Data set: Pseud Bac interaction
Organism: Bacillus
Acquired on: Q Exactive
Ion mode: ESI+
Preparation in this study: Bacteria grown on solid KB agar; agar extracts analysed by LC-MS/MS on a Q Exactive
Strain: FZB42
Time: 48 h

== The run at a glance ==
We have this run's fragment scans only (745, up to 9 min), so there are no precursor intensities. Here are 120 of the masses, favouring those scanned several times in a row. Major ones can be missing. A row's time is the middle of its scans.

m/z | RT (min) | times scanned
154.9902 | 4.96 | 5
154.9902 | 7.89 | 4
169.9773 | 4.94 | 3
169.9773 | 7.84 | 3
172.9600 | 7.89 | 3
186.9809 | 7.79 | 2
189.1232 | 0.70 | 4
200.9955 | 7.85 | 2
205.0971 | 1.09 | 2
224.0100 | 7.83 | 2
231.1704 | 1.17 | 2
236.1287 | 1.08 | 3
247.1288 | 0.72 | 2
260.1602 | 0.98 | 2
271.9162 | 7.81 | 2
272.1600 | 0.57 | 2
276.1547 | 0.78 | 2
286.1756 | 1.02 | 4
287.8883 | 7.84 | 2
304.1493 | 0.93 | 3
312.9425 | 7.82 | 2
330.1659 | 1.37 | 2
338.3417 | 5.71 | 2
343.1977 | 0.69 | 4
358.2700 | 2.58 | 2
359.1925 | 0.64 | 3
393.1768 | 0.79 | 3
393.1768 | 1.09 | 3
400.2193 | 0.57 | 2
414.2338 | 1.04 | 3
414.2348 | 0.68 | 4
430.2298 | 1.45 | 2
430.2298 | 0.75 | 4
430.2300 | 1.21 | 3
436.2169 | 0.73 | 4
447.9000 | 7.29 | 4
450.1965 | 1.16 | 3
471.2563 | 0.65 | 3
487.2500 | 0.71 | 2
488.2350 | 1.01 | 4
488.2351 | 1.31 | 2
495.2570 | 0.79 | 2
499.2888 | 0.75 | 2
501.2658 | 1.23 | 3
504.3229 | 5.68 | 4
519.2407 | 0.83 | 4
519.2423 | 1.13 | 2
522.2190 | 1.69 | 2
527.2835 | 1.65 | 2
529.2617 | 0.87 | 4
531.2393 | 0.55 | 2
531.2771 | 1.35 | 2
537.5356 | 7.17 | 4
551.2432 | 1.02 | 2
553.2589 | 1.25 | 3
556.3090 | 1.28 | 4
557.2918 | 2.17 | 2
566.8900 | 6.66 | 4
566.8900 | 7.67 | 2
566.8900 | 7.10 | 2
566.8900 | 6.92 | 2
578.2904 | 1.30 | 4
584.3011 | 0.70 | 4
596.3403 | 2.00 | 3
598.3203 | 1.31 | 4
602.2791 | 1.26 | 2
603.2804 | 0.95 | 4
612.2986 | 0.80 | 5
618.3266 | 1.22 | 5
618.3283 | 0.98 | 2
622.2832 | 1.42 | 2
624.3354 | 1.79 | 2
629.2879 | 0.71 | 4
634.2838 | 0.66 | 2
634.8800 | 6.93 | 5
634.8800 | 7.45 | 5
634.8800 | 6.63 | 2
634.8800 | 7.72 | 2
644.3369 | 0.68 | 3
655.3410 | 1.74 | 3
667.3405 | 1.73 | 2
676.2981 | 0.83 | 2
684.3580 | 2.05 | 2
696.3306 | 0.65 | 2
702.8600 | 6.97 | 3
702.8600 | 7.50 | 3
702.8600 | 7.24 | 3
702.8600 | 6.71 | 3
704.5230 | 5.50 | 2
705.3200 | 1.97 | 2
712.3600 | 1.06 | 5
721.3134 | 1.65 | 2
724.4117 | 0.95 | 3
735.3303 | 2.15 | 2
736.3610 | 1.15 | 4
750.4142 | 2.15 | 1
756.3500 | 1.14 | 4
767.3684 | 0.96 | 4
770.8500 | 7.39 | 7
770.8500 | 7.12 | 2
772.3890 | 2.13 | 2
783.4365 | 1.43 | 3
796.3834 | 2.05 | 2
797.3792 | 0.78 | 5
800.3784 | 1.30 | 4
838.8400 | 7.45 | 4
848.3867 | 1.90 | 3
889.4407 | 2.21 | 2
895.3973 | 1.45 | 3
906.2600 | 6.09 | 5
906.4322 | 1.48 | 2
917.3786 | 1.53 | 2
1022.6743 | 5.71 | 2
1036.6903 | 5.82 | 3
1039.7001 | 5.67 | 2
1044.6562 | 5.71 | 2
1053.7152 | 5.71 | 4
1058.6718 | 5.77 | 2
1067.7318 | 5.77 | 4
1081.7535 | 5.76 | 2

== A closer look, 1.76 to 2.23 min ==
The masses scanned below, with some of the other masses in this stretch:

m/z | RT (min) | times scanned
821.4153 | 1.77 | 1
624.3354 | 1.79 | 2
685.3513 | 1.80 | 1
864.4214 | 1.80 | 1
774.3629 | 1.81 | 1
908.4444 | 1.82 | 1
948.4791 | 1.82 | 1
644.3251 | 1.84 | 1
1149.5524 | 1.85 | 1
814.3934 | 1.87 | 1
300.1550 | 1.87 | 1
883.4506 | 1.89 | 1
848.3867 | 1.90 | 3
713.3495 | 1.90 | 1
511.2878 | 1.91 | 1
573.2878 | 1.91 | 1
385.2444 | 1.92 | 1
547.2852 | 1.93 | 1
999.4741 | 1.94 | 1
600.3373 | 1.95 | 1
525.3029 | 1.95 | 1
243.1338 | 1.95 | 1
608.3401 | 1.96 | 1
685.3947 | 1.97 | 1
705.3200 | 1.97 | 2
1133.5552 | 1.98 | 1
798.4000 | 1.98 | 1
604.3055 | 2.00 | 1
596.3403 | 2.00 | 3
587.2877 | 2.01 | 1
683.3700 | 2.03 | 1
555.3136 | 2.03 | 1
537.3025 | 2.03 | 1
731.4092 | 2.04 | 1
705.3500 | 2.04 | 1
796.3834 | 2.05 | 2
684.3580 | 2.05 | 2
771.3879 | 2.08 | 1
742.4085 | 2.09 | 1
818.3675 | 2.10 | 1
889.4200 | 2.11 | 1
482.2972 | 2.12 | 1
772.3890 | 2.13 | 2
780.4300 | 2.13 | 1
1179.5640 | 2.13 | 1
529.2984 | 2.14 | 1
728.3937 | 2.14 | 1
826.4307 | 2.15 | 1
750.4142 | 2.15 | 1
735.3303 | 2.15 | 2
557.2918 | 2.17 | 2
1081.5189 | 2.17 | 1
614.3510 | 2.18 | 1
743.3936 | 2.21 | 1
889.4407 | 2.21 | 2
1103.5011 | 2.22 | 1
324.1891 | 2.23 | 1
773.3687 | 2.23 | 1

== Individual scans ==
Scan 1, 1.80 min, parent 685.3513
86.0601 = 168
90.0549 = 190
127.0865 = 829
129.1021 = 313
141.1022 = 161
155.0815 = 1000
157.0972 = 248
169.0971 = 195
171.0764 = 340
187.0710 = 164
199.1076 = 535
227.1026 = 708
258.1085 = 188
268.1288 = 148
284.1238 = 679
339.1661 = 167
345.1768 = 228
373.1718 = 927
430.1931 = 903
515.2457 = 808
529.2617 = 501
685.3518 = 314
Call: Best ion formula, uncertain: C29H49N8O11+.
Assigned peaks: 86.0601 = C4H8NO+; 90.0549 = C3H8NO2+; 127.0865 = C6H11N2O+; 129.1021 = C6H13N2O+; 141.1022 = C7H13N2O+; 155.0815 = C7H11N2O2+; 157.0972 = C7H13N2O2+; 169.0971 = C8H13N2O2+; 171.0764 = C7H11N2O3+; 187.0710 = C7H11N2O4+; 199.1076 = C9H15N2O3+; 227.1026 = C10H15N2O4+; 258.1085 = C10H16N3O5+; 268.1288 = C12H18N3O4+; 284.1238 = C12H18N3O5+; 430.1931 = C17H28N5O8+; 515.2457 = C21H35N6O9+; 529.2617 = C22H37N6O9+; 685.3518 = C29H49N8O11+ precursor

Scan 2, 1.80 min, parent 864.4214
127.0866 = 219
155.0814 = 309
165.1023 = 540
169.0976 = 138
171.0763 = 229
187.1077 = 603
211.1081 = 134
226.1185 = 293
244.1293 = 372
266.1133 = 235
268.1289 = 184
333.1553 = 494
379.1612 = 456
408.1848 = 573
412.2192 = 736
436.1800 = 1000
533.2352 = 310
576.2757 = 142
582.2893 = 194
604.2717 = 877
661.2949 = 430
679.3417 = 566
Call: Fragments with one fitting formula: 171.0763 C7H11N2O3+, 169.0976 C8H13N2O2+, 165.1023 C9H13N2O+, 155.0814 C7H11N2O2+, 127.0866 C6H11N2O+.

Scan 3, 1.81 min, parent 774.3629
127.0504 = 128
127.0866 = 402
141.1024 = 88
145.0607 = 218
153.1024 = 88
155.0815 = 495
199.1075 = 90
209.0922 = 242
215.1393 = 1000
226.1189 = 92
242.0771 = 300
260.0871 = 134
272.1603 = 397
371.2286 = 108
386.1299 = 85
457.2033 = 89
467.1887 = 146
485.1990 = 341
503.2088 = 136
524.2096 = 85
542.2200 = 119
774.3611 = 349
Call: Fragments with one fitting formula: 155.0815 C7H11N2O2+, 153.1024 C8H13N2O+, 145.0607 C5H9N2O3+, 141.1024 C7H13N2O+, 127.0866 C6H11N2O+, 127.0504 C5H7N2O2+.

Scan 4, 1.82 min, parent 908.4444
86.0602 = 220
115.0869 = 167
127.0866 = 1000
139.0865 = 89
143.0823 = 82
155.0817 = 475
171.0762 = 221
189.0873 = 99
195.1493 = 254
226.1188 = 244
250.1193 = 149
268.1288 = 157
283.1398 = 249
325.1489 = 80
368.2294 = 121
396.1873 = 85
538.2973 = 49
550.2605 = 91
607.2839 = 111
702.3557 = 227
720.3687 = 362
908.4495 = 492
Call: Fragments with one fitting formula: 171.0762 C7H11N2O3+, 155.0817 C7H11N2O2+, 139.0865 C7H11N2O+, 127.0866 C6H11N2O+, 115.0869 C5H11N2O+, 86.0602 C4H8NO+.

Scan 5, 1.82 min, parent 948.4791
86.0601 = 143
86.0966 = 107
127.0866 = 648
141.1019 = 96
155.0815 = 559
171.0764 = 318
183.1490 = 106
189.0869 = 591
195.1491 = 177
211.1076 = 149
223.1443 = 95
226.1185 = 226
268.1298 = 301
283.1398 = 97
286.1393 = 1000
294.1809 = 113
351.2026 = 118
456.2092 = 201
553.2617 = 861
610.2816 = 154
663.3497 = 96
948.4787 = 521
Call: Fragments with one fitting formula: 171.0764 C7H11N2O3+, 155.0815 C7H11N2O2+, 141.1019 C7H13N2O+, 127.0866 C6H11N2O+, 86.0966 C5H12N+, 86.0601 C4H8NO+.

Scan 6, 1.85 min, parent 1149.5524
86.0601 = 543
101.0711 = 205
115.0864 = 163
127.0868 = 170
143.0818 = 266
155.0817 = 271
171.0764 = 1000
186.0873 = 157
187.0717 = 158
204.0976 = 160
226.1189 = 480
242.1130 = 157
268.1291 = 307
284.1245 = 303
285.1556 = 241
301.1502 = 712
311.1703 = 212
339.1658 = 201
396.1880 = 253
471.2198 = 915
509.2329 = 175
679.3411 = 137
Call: Fragments with one fitting formula: 171.0764 C7H11N2O3+, 155.0817 C7H11N2O2+, 143.0818 C6H11N2O2+, 127.0868 C6H11N2O+, 115.0864 C5H11N2O+, 101.0711 C4H9N2O+, 86.0601 C4H8NO+.

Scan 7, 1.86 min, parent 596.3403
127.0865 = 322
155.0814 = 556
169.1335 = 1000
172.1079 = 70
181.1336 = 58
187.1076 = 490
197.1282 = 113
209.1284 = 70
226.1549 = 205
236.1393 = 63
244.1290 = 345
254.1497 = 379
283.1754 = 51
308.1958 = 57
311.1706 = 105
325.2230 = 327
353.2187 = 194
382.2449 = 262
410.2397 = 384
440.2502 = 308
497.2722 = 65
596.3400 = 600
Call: Likely formula C27H45N7O8 ([M+H]+, ion C27H46N7O8+). Class: Polypeptides.
Chance of each structure for C27H45N7O8 [M+H]+: CC(NC(=O)C1CCCN1C(=O)CNC(=O)C(NC(=O)C1CCCN1C(=O)CNC(=O)C(N)C(C)C)C(C)C)C(=O)O (in silico): 0.13; something else: 0.87
Assigned peaks: 127.0865 = C6H11N2O+; 155.0814 = C7H11N2O2+; 169.1335 = C9H17N2O+; 172.1079 = C7H14N3O2+; 181.1336 = C10H17N2O+; 187.1076 = C8H15N2O3+; 197.1282 = C10H17N2O2+; 209.1284 = C11H17N2O2+; 226.1549 = C11H20N3O2+; 236.1393 = C12H18N3O2+; 244.1290 = C10H18N3O4+; 254.1497 = C12H20N3O3+; 283.1754 = C12H27O7+; 353.2187 = C17H29N4O4+; 410.2397 = C19H32N5O5+; 440.2502 = C20H34N5O6+; 497.2722 = C22H37N6O7+ loss of C5H9NO; 596.3400 = C27H46N7O8+ precursor

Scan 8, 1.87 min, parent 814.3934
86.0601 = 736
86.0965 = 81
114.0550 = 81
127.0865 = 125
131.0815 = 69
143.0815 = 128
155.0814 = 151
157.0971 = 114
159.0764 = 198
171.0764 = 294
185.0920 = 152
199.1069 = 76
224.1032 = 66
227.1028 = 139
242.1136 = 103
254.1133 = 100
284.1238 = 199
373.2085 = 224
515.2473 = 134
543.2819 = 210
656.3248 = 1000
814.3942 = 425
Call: Fragments with one fitting formula: 171.0764 C7H11N2O3+, 159.0764 C6H11N2O3+, 157.0971 C7H13N2O2+, 155.0814 C7H11N2O2+, 143.0815 C6H11N2O2+, 131.0815 C5H11N2O2+, 127.0865 C6H11N2O+, 114.0550 C5H8NO2+, 86.0965 C5H12N+, 86.0601 C4H8NO+.

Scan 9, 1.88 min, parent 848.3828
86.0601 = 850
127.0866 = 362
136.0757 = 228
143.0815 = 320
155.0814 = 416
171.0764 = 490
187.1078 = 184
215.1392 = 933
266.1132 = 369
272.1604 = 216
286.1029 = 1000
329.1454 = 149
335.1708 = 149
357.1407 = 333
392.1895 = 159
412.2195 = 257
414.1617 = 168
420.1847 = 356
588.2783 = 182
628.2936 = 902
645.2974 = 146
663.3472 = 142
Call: Fragments with one fitting formula: 171.0764 C7H11N2O3+, 155.0814 C7H11N2O2+, 143.0815 C6H11N2O2+, 136.0757 C8H10NO+, 127.0866 C6H11N2O+, 86.0601 C4H8NO+. Often a marker: 136.0757 (tyrosine immonium); isomers are possible.

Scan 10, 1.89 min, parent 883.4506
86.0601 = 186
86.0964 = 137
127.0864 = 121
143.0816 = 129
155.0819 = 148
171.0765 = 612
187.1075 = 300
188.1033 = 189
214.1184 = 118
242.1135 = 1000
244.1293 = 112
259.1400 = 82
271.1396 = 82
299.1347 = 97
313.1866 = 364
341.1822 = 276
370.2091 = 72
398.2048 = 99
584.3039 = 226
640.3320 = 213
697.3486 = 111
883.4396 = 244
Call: Best ion formula, uncertain: C38H63N10O14+.
Assigned peaks: 86.0601 = C4H8NO+; 86.0964 = C5H12N+; 127.0864 = C6H11N2O+; 143.0816 = C6H11N2O2+; 155.0819 = C7H11N2O2+; 171.0765 = C7H11N2O3+; 187.1075 = C8H15N2O3+; 188.1033 = C7H14N3O3+; 214.1184 = C9H16N3O3+; 242.1135 = C10H16N3O4+; 244.1293 = C10H18N3O4+; 259.1400 = C10H19N4O4+; 697.3486 = C25H49N10O13+

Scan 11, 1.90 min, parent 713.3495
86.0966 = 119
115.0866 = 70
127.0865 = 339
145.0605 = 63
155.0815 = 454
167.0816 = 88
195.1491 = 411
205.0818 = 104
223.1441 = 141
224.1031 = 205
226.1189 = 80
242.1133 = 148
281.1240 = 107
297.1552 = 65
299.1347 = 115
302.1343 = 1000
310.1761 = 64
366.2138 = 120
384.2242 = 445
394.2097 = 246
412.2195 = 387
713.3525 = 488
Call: Best ion formula, uncertain: C30H49N8O12+.
Assigned peaks: 86.0966 = C5H12N+; 115.0866 = C5H11N2O+; 127.0865 = C6H11N2O+; 145.0605 = C5H9N2O3+; 155.0815 = C7H11N2O2+; 167.0816 = C8H11N2O2+; 195.1491 = C11H19N2O+; 205.0818 = C7H13N2O5+; 223.1441 = C12H19N2O2+; 224.1031 = C10H14N3O3+; 226.1189 = C10H16N3O3+; 242.1133 = C10H16N3O4+; 302.1343 = C12H20N3O6+; 310.1761 = C15H24N3O4+; 366.2138 = C17H28N5O4+; 412.2195 = C18H30N5O6+; 713.3525 = C30H49N8O12+ precursor

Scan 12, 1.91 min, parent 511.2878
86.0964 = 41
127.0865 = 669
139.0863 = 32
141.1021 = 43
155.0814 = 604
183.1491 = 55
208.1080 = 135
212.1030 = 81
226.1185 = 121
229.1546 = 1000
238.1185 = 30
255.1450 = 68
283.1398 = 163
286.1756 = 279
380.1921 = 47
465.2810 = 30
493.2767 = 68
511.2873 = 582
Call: Likely formula C23H38N6O7 ([M+H]+, ion C23H39N6O7+).
Assigned peaks: 86.0964 = C5H12N+; 127.0865 = C6H11N2O+; 141.1021 = C7H13N2O+; 155.0814 = C7H11N2O2+; 183.1491 = C10H19N2O+; 208.1080 = C10H14N3O2+; 212.1030 = C9H14N3O3+; 226.1185 = C10H16N3O3+; 229.1546 = C11H21N2O3+; 255.1450 = C11H19N4O3+; 283.1398 = C12H19N4O4+; 286.1756 = C13H24N3O4+; 380.1921 = C17H26N5O5+; 493.2767 = C23H37N6O6+ loss of H2O; 511.2873 = C23H39N6O7+ precursor

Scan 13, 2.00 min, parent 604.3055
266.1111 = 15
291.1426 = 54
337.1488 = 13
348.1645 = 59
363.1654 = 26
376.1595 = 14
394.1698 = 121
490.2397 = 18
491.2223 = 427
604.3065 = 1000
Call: Likely formula C26H43N7O8 ([M+Na]+, ion C26H43N7NaO8+). Class: Polypeptides.
Assigned peaks: 394.1698 = C15H25N5NaO6+; 491.2223 = C20H32N6NaO7+; 604.3065 = C26H43N7NaO8+ precursor

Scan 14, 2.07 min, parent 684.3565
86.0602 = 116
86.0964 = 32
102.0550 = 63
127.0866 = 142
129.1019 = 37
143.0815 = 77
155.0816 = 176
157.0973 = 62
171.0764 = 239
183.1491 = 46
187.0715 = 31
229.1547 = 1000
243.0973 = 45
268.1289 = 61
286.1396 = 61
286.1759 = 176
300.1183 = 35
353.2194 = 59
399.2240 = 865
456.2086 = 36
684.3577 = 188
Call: Fragments with one fitting formula: 171.0764 C7H11N2O3+, 157.0973 C7H13N2O2+, 155.0816 C7H11N2O2+, 143.0815 C6H11N2O2+, 127.0866 C6H11N2O+, 102.0550 C4H8NO2+, 86.0602 C4H8NO+. Formula candidates: C30H50N7O11+, score 0.23.

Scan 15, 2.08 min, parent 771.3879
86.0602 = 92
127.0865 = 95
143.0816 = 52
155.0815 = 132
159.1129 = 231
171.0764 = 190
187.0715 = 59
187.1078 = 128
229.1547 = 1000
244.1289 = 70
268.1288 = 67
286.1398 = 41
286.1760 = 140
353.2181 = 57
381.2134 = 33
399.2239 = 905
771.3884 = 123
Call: Best ion formula, uncertain: C33H55N8O13+.
Assigned peaks: 86.0602 = C4H8NO+; 127.0865 = C6H11N2O+; 143.0816 = C6H11N2O2+; 155.0815 = C7H11N2O2+; 159.1129 = C7H15N2O2+; 171.0764 = C7H11N2O3+; 187.0715 = C7H11N2O4+; 187.1078 = C8H15N2O3+; 229.1547 = C11H21N2O3+; 244.1289 = C10H18N3O4+; 268.1288 = C12H18N3O4+; 286.1398 = C12H20N3O5+; 286.1760 = C13H24N3O4+; 771.3884 = C33H55N8O13+ precursor

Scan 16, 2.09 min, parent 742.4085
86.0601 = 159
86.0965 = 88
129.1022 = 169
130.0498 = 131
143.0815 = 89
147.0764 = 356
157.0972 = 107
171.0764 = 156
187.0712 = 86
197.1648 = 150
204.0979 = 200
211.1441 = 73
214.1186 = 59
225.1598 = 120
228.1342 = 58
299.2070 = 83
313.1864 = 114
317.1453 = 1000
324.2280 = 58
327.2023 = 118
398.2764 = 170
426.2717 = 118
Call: Best ion formula, uncertain: C32H56N9O11+.
Assigned peaks: 86.0601 = C4H8NO+; 86.0965 = C5H12N+; 129.1022 = C6H13N2O+; 130.0498 = C5H8NO3+; 143.0815 = C6H11N2O2+; 147.0764 = C5H11N2O3+; 157.0972 = C7H13N2O2+; 171.0764 = C7H11N2O3+; 187.0712 = C7H11N2O4+; 197.1648 = C11H21N2O+; 204.0979 = C7H14N3O4+; 211.1441 = C11H19N2O2+; 214.1186 = C9H16N3O3+; 225.1598 = C12H21N2O2+; 228.1342 = C10H18N3O3+; 299.2070 = C14H27N4O3+; 324.2280 = C17H30N3O3+

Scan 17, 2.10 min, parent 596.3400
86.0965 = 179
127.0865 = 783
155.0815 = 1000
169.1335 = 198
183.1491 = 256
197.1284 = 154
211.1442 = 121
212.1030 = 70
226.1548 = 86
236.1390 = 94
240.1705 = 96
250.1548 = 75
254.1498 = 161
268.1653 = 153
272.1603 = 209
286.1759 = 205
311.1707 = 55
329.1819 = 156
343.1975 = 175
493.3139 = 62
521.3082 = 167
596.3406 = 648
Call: Likely formula C27H45N7O8 ([M+H]+, ion C27H46N7O8+).
Assigned peaks: 86.0965 = C5H12N+; 127.0865 = C6H11N2O+; 155.0815 = C7H11N2O2+; 169.1335 = C9H17N2O+; 183.1491 = C10H19N2O+; 197.1284 = C10H17N2O2+; 211.1442 = C11H19N2O2+; 212.1030 = C9H14N3O3+; 226.1548 = C11H20N3O2+; 236.1390 = C12H18N3O2+; 240.1705 = C12H22N3O2+; 250.1548 = C13H20N3O2+; 254.1498 = C12H20N3O3+; 268.1653 = C13H22N3O3+; 272.1603 = C12H22N3O4+; 286.1759 = C13H24N3O4+; 329.1819 = C14H25N4O5+; 343.1975 = C15H27N4O5+; 493.3139 = C24H41N6O5+; 521.3082 = C25H41N6O6+ loss of C2H5NO2; 596.3406 = C27H46N7O8+ precursor

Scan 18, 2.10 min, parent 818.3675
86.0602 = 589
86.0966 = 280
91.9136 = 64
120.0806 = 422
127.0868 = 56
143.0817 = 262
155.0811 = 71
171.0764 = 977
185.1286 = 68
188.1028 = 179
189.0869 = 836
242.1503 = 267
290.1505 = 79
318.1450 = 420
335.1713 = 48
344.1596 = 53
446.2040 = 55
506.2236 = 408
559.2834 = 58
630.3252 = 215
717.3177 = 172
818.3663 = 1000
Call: Fragments with one fitting formula: 171.0764 C7H11N2O3+, 143.0817 C6H11N2O2+, 127.0868 C6H11N2O+, 120.0806 C8H10N+, 86.0966 C5H12N+, 86.0602 C4H8NO+. Often a marker: 120.0806 (phenylalanine immonium), 86.0966 (leucine or isoleucine immonium); isomers are possible.

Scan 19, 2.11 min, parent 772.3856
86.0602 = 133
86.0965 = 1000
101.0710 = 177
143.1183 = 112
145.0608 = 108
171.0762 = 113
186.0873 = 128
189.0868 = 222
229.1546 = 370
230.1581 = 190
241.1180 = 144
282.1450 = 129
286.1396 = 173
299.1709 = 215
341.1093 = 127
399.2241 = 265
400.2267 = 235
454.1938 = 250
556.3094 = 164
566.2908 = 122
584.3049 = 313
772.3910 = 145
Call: Fragments with one fitting formula: 171.0762 C7H11N2O3+, 145.0608 C5H9N2O3+, 143.1183 C7H15N2O+, 101.0710 C4H9N2O+, 86.0965 C5H12N+, 86.0602 C4H8NO+. Often a marker: 86.0965 (leucine or isoleucine immonium); isomers are possible.

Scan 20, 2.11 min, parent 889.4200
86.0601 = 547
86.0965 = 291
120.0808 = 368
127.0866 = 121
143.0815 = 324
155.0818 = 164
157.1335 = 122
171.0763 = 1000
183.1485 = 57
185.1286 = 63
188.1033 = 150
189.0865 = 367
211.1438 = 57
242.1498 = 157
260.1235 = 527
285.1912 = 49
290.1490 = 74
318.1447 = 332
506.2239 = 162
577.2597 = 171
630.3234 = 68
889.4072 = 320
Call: Fragments with one fitting formula: 171.0763 C7H11N2O3+, 157.1335 C8H17N2O+, 155.0818 C7H11N2O2+, 143.0815 C6H11N2O2+, 127.0866 C6H11N2O+, 120.0808 C8H10N+, 86.0965 C5H12N+, 86.0601 C4H8NO+. Often a marker: 120.0808 (phenylalanine immonium), 86.0965 (leucine or isoleucine immonium); isomers are possible.

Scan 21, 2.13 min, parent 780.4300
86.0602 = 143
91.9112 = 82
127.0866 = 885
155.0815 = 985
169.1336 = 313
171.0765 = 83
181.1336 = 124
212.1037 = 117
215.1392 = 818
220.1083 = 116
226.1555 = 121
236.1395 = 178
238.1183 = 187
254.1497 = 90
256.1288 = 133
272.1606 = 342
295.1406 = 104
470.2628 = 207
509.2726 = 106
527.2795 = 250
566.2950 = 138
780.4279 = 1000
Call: Fragments with one fitting formula: 171.0765 C7H11N2O3+, 169.1336 C9H17N2O+, 155.0815 C7H11N2O2+, 127.0866 C6H11N2O+, 86.0602 C4H8NO+.

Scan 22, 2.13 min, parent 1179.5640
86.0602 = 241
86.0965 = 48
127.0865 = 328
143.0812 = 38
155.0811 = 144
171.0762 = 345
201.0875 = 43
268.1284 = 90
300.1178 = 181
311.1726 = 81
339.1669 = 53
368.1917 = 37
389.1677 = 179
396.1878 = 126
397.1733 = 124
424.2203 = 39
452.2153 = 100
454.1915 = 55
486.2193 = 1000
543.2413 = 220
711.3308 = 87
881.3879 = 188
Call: Fragments with one fitting formula: 171.0762 C7H11N2O3+, 127.0865 C6H11N2O+, 86.0602 C4H8NO+.

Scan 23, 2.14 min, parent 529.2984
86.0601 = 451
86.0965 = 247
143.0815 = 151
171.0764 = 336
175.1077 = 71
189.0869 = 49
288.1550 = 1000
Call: Best ion formula, uncertain: C23H41N6O8+.
Assigned peaks: 86.0601 = C4H8NO+; 86.0965 = C5H12N+; 143.0815 = C6H11N2O2+; 171.0764 = C7H11N2O3+; 175.1077 = C7H15N2O3+; 189.0869 = C7H13N2O4+; 288.1550 = C12H22N3O5+

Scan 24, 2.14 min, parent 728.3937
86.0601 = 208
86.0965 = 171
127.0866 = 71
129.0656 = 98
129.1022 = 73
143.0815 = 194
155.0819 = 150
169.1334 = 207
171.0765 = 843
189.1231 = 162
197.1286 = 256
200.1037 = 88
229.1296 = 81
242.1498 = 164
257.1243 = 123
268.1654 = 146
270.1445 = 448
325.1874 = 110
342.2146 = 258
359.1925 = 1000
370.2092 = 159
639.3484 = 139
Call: Likely formula C31H53N9O11 ([M+H]+, ion C31H54N9O11+).
Assigned peaks: 86.0601 = C4H8NO+; 86.0965 = C5H12N+; 127.0866 = C6H11N2O+; 129.0656 = C5H9N2O2+; 129.1022 = C6H13N2O+; 143.0815 = C6H11N2O2+; 155.0819 = C7H11N2O2+; 169.1334 = C9H17N2O+; 171.0765 = C7H11N2O3+; 189.1231 = C8H17N2O3+; 197.1286 = C10H17N2O2+; 200.1037 = C8H14N3O3+; 229.1296 = C9H17N4O3+; 242.1498 = C11H20N3O3+; 257.1243 = C10H17N4O4+; 268.1654 = C13H22N3O3+; 270.1445 = C12H20N3O4+

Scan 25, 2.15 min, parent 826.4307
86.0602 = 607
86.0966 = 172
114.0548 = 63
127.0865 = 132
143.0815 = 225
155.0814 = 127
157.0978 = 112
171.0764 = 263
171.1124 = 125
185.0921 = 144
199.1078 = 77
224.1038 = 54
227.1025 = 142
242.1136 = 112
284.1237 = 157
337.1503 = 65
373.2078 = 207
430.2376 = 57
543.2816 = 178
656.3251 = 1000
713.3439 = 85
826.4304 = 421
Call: Likely formula C36H59N9O13 ([M+H]+, ion C36H60N9O13+).
Assigned peaks: 86.0602 = C4H8NO+; 86.0966 = C5H12N+; 114.0548 = C5H8NO2+; 127.0865 = C6H11N2O+; 143.0815 = C6H11N2O2+; 155.0814 = C7H11N2O2+; 157.0978 = C7H13N2O2+; 171.0764 = C7H11N2O3+; 171.1124 = C8H15N2O2+; 185.0921 = C8H13N2O3+; 199.1078 = C9H15N2O3+; 224.1038 = C10H14N3O3+; 227.1025 = C10H15N2O4+; 242.1136 = C10H16N3O4+; 284.1237 = C12H18N3O5+; 656.3251 = C28H46N7O11+; 713.3439 = C30H49N8O12+; 826.4304 = C36H60N9O13+ precursor

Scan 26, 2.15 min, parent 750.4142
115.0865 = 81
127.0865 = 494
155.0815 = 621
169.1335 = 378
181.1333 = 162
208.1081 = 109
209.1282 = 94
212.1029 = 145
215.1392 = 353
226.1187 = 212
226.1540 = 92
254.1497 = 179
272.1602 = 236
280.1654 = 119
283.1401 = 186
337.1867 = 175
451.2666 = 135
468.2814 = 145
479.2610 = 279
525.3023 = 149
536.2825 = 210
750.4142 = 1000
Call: Likely formula C34H55N9O10 ([M+H]+, ion C34H56N9O10+).
Chance of each structure for C34H55N9O10 [M+H]+: CC(NC(=O)C1CCCN1C(=O)CN)C(=O)NCC(=O)N1CCCC1C(=O)NC(C(=O)NCC(=O)N1CCCC1C(=O)NC(C(=O)O)C(C)C)C(C)C (in silico): 0.21; something else: 0.79
Assigned peaks: 115.0865 = C5H11N2O+; 127.0865 = C6H11N2O+; 155.0815 = C7H11N2O2+; 169.1335 = C9H17N2O+; 181.1333 = C10H17N2O+; 208.1081 = C10H14N3O2+; 209.1282 = C11H17N2O2+; 212.1029 = C9H14N3O3+; 215.1392 = C10H19N2O3+; 226.1187 = C10H16N3O3+; 226.1540 = C9H18N6O+•; 254.1497 = C12H20N3O3+; 272.1602 = C12H22N3O4+; 280.1654 = C14H22N3O3+; 283.1401 = C12H19N4O4+; 525.3023 = C24H41N6O7+; 536.2825 = C24H38N7O7+; 750.4142 = C34H56N9O10+ precursor

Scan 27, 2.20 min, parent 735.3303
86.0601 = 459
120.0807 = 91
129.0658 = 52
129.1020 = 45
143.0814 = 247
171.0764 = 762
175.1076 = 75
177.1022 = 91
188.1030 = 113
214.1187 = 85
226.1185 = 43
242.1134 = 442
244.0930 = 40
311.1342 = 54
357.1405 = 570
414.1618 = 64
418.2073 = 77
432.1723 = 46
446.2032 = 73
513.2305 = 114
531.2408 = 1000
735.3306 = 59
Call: Likely formula C32H46N8O12 ([M+H]+, ion C32H47N8O12+).
Chance of each structure for C32H46N8O12 [M+H]+: CC(NC(=O)CNC(=O)C1CC(O)CN1C(=O)C(Cc1ccccc1)NC(=O)CN)C(=O)NC(CC(=O)O)C(=O)NCC(=O)NC(C(=O)O)C(C)C (in silico): 0.14; something else: 0.86
Assigned peaks: 86.0601 = C4H8NO+; 120.0807 = C8H10N+; 129.0658 = C5H9N2O2+; 129.1020 = C6H13N2O+; 143.0814 = C6H11N2O2+; 171.0764 = C7H11N2O3+; 175.1076 = C7H15N2O3+; 177.1022 = C10H13N2O+; 188.1030 = C7H14N3O3+; 214.1187 = C9H16N3O3+; 226.1185 = C10H16N3O3+; 242.1134 = C10H16N3O4+; 244.0930 = C9H14N3O5+; 432.1723 = C16H26N5O9+; 513.2305 = C21H33N6O9+; 531.2408 = C21H35N6O10+; 735.3306 = C32H47N8O12+ precursor

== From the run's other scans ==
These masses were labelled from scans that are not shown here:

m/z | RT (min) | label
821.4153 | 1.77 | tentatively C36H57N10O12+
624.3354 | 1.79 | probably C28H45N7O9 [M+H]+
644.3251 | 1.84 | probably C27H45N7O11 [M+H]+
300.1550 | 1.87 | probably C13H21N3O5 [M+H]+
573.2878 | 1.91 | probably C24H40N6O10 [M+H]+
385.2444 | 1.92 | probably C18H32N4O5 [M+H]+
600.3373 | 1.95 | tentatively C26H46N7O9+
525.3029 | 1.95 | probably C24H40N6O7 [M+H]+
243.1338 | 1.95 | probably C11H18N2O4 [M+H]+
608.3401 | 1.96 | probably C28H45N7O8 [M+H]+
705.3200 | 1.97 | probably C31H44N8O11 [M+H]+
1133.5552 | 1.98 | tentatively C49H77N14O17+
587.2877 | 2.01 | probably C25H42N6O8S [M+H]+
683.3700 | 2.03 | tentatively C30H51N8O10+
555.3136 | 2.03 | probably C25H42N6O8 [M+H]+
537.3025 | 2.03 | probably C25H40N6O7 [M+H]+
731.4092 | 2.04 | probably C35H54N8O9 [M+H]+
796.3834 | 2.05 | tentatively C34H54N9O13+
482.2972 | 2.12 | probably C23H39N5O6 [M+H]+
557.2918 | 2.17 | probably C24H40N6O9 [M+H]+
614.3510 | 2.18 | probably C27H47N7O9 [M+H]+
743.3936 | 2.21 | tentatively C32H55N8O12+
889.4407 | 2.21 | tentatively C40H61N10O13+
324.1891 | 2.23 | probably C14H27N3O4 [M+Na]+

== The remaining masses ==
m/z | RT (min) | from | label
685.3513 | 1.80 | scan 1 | tentatively C29H49N8O11+
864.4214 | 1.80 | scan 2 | unknown
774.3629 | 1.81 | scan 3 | unknown
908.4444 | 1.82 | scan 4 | unknown
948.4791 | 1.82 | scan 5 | unknown
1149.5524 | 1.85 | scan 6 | unknown
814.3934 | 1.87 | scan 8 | unknown
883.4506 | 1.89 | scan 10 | tentatively C38H63N10O14+
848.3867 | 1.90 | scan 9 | unknown
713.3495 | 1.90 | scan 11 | tentatively C30H49N8O12+
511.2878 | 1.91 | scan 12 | probably C23H38N6O7 [M+H]+
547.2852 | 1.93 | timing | probably [M+Na]+ of the molecule that gives 525.3029 (C24H40N6O7)
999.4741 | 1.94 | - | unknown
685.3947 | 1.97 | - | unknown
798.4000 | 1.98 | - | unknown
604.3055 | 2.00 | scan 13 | probably C26H43N7O8 [M+Na]+
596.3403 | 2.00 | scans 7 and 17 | probably C27H45N7O8 [M+H]+
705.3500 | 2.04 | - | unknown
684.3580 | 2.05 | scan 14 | unknown
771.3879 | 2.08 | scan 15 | tentatively C33H55N8O13+
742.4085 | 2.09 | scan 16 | tentatively C32H56N9O11+
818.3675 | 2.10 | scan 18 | unknown
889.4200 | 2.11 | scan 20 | unknown
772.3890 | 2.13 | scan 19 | unknown
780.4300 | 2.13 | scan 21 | unknown
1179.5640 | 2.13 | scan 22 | unknown
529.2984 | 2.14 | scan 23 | tentatively C23H41N6O8+
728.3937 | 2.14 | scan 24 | probably C31H53N9O11 [M+H]+
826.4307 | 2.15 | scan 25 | probably C36H59N9O13 [M+H]+
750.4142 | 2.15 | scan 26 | probably C34H55N9O10 [M+H]+
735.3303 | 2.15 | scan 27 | probably C32H46N8O12 [M+H]+
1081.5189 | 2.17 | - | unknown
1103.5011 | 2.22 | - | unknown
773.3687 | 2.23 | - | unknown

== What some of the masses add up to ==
- At 1.95 min, 2 masses probably come from one molecule, C24H40N6O7: 525.3029 [M+H]+ and 547.2852 [M+Na]+.